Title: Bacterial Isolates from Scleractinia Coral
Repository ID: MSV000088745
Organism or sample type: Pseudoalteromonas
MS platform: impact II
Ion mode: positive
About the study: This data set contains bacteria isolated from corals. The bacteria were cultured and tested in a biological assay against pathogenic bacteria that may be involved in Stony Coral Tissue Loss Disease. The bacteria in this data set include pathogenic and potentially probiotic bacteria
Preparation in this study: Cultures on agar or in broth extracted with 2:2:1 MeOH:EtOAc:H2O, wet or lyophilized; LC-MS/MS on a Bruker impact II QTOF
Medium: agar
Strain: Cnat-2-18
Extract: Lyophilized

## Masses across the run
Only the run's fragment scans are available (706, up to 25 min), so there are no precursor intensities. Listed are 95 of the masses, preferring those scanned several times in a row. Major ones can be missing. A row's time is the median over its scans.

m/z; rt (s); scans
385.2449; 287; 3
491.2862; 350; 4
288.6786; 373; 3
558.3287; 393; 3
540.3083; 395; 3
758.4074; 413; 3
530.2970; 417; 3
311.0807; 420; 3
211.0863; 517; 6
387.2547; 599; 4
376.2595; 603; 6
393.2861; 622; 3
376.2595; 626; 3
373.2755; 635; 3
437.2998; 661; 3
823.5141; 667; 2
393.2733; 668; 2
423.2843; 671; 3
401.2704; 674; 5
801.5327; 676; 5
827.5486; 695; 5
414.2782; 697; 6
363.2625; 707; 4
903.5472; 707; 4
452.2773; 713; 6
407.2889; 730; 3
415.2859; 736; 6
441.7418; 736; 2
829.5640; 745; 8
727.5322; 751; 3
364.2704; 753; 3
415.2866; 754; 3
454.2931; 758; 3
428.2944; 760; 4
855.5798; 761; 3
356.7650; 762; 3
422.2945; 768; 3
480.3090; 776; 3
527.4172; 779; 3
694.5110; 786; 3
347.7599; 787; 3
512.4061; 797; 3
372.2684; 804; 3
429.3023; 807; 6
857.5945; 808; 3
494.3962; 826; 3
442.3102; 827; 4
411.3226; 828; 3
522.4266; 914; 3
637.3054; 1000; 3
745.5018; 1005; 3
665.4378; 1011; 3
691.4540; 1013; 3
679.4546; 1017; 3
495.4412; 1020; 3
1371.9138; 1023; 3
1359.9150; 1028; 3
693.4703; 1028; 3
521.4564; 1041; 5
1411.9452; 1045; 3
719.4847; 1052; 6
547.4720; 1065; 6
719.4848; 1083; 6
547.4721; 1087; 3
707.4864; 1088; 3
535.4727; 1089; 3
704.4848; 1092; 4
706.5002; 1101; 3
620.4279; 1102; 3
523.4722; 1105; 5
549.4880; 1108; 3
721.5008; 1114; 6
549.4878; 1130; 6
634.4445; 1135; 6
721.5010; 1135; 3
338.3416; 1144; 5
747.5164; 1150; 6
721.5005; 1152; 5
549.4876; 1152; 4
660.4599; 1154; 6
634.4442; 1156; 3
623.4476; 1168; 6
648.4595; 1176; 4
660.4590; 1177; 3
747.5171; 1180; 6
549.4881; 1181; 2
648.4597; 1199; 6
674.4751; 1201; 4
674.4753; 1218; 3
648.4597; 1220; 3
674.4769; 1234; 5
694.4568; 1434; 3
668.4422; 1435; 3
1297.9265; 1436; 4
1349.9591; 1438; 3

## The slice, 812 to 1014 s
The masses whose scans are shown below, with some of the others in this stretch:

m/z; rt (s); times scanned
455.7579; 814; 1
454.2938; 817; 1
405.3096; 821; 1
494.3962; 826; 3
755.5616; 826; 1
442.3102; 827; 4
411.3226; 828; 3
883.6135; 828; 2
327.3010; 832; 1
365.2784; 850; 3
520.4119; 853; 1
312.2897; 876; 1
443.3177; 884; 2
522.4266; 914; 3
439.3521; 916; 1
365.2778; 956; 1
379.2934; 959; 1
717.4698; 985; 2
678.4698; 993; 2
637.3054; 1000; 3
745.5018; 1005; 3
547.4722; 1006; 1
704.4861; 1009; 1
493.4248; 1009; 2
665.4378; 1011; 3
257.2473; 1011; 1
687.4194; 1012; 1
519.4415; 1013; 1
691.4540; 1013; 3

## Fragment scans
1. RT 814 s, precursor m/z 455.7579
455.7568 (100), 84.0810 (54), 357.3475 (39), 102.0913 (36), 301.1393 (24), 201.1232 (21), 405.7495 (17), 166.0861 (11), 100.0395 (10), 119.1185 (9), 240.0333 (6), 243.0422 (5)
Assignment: Small ions: 119.1185 C5H15N2O+, 100.0395 C4H6NO2+, 84.0810 C5H10N+.

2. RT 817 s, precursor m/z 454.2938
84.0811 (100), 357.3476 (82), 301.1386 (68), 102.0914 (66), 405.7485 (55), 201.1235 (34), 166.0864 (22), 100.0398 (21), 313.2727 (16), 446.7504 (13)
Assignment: Tentative composition C26H41NNaO4+. This ion alone may not settle the call.

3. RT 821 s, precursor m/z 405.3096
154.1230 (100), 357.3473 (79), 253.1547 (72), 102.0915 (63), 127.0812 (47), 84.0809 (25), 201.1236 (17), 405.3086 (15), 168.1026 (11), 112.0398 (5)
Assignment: Small ions: 154.1230 C9H16NO+, 112.0398 C5H6NO2+, 84.0809 C5H10N+.

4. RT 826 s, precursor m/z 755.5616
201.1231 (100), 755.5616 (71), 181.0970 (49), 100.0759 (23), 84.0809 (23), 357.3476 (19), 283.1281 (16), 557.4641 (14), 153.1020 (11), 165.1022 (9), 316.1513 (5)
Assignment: Small ions: 100.0759 C5H10NO+, 84.0809 C5H10N+.

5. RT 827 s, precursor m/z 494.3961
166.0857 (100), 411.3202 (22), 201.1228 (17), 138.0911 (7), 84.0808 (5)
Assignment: Tentative formulas, best first: C28H52N3O4+, score 0.54. If right, neutral C28H51N3O4, [M+H]+. Assuming C28H52N3O4+: assigned ions: 411.3202 C23H43N2O4+, 166.0857 C9H12NO2+, 138.0911 C8H12NO+, 84.0808 C5H10N+.

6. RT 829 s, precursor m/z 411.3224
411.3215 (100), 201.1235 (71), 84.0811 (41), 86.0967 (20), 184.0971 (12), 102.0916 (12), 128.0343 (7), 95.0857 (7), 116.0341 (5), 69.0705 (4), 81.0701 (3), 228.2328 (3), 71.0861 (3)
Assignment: Ion formula C23H43N2O4+; adduct and structure open.
Peak formulas, by exact mass:
- 69.0705 C5H9+
- 81.0701 C6H9+
- 84.0811 C5H10N+
- 86.0967 C5H12N+
- 95.0857 C7H11+
- 102.0916 C5H12NO+
- 116.0341 C4H6NO3+
- 128.0343 C5H6NO3+
- 184.0971 C9H14NO3+
- 228.2328 C14H30NO+
- 411.3215 precursor

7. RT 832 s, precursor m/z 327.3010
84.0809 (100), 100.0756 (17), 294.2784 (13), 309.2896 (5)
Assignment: C19H39N2O2+; most likely C19H38N2O2 as [M+H]+. No structure assigned.
Peak formulas, by exact mass:
- 84.0809 C5H10N+
- 100.0756 C5H10NO+
- 309.2896 C19H37N2O+ loss of H2O
Chance of each structure for C19H38N2O2 [M+H]+:
- tert-butyl 2-(piperidin-3-ylamino)decanoate, CCCCCCCCC(NC1CCCNC1)C(=O)OC(C)(C)C: 14%
- something else: 86%

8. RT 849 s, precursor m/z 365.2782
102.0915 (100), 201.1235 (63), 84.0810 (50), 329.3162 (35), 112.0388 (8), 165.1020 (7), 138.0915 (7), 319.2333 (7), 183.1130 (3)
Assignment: Tentative formulas, best first: C21H37N2O3+, score 0.37. Small ions: 112.0388 C5H6NO2+, 84.0810 C5H10N+.

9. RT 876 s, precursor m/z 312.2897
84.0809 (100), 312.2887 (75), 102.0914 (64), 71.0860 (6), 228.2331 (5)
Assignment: C19H38NO2+; most likely C19H37NO2 as [M+H]+. No structure assigned.
Peak formulas, by exact mass:
- 71.0860 C5H11+
- 84.0809 C5H10N+
- 102.0914 C5H12NO+
- 228.2331 C14H30NO+ loss of C5H8O
- 312.2887 precursor

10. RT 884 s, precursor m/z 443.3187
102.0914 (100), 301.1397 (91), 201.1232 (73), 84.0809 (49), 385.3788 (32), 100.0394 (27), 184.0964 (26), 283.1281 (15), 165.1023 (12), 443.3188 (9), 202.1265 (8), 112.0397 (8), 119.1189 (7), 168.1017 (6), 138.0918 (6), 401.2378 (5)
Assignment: Small ions: 138.0918 C8H12NO+, 112.0397 C5H6NO2+, 100.0394 C4H6NO2+, 84.0809 C5H10N+.

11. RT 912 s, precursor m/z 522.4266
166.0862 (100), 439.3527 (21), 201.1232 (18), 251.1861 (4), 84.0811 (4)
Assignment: Tentative formulas, best first: C30H56N3O4+, score 0.24.

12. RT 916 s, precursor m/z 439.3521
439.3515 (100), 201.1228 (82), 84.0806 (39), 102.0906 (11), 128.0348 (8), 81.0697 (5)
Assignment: Tentative formulas, best first: C25H47N2O4+, score 0.79. If right, neutral C25H46N2O4, [M+H]+. Assuming C25H47N2O4+: assigned ions: 128.0348 C5H6NO3+, 102.0906 C5H12NO+, 84.0806 C5H10N+, 81.0697 C6H9+.

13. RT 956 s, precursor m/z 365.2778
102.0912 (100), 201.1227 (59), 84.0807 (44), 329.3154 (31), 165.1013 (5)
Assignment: Tentative formulas, best first: C21H37N2O3+, score 0.27. Small ions: 84.0807 C5H10N+.

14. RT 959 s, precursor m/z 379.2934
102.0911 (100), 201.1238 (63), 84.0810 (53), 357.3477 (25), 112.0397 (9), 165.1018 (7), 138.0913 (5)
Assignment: Tentative formulas, best first: C22H39N2O3+, score 0.32. Small ions: 112.0397 C5H6NO2+, 84.0810 C5H10N+.

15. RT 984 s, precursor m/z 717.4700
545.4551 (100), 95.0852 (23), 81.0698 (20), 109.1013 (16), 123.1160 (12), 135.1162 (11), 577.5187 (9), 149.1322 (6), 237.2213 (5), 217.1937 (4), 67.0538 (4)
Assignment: C38H70O10P+; most likely C38H69O10P as [M+H]+. No structure assigned. Class: Glycerophospholipids.
Peak formulas, by exact mass:
- 81.0698 C6H9+
- 95.0852 C7H11+
- 109.1013 C8H13+
- 123.1160 C9H15+
- 135.1162 C10H15+
- 149.1322 C11H17+
- 217.1937 C16H25+
- 237.2213 C16H29O+
- 545.4551 C35H61O4+
- 577.5187 C37H69O4+

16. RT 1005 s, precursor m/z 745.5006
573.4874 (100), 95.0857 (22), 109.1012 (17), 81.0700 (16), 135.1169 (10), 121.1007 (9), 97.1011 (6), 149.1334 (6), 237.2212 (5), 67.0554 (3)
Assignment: C40H74O10P+; most likely C40H73O10P as [M+H]+. No structure assigned. Class: Glycerophospholipids.
Peak formulas, by exact mass:
- 81.0700 C6H9+
- 95.0857 C7H11+
- 97.1011 C7H13+
- 109.1012 C8H13+
- 121.1007 C9H13+
- 135.1169 C10H15+
- 149.1334 C11H17+
- 237.2212 C16H29O+
- 573.4874 C37H65O4+

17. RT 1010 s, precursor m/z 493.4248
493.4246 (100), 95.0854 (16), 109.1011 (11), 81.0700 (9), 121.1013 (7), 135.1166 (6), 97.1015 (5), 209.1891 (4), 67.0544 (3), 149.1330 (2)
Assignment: Tentative composition C31H57O4+. May be an in-source fragment.
Peak formulas, by exact mass:
- 67.0544 C5H7+
- 81.0700 C6H9+
- 95.0854 C7H11+
- 97.1015 C7H13+
- 109.1011 C8H13+
- 121.1013 C9H13+
- 135.1166 C10H15+
- 149.1330 C11H17+
- 209.1891 C14H25O+
- 493.4246 precursor

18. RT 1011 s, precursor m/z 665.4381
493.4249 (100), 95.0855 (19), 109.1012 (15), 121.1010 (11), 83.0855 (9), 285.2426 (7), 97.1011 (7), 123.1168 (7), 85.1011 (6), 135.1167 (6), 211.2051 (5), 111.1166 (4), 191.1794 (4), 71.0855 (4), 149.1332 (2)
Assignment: Tentative composition C34H66O10P+.
Peak formulas, by exact mass:
- 83.0855 C6H11+
- 85.1011 C6H13+
- 95.0855 C7H11+
- 97.1011 C7H13+
- 109.1012 C8H13+
- 111.1166 C8H15+
- 121.1010 C9H13+
- 123.1168 C9H15+
- 135.1167 C10H15+
- 191.1794 C14H23+
- 211.2051 C14H27O+
- 285.2426 C17H33O3+
- 493.4249 C31H57O4+

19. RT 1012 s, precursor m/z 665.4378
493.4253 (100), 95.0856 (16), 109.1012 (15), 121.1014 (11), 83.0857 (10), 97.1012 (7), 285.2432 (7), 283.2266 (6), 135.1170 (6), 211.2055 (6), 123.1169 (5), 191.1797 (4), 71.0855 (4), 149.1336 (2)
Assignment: Tentative composition C34H66O10P+.
Peak formulas, by exact mass:
- 83.0857 C6H11+
- 95.0856 C7H11+
- 97.1012 C7H13+
- 109.1012 C8H13+
- 121.1014 C9H13+
- 123.1169 C9H15+
- 135.1170 C10H15+
- 191.1797 C14H23+
- 211.2055 C14H27O+
- 283.2266 C17H31O3+
- 285.2432 C17H33O3+
- 493.4253 C31H57O4+

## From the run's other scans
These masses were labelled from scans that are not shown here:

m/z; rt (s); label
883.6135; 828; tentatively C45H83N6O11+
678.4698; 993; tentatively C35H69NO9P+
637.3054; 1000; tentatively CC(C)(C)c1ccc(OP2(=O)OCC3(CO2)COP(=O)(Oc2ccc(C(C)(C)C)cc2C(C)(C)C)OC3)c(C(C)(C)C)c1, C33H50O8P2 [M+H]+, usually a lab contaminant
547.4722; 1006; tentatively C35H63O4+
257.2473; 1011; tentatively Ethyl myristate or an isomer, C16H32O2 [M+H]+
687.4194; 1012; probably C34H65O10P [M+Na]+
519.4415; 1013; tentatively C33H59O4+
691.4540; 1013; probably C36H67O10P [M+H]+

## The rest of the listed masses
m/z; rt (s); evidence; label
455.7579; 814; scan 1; unknown
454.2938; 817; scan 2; tentatively C26H41NNaO4+
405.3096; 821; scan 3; unknown
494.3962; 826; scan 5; unknown
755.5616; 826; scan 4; unknown
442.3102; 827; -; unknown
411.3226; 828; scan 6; C23H43N2O4+
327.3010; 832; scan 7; probably C19H38N2O2 [M+H]+
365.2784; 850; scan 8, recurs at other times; unknown (perhaps background, or a peak's tail)
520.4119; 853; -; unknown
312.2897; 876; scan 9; probably C19H37NO2 [M+H]+
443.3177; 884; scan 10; unknown
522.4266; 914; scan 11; unknown
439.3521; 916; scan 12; unknown
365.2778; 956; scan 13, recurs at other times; unknown (perhaps background, or a peak's tail)
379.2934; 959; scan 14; unknown
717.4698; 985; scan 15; probably C38H69O10P [M+H]+
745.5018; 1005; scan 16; probably C40H73O10P [M+H]+
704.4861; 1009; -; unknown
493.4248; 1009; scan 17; tentatively C31H57O4+
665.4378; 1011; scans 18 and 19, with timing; probably [M+H]+ of the molecule that gives 687.4194 (C34H65O10P)

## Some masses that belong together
- At 1012 s, 2 masses probably come from one molecule, C34H65O10P: 687.4194 [M+Na]+ and 665.4378 [M+H]+.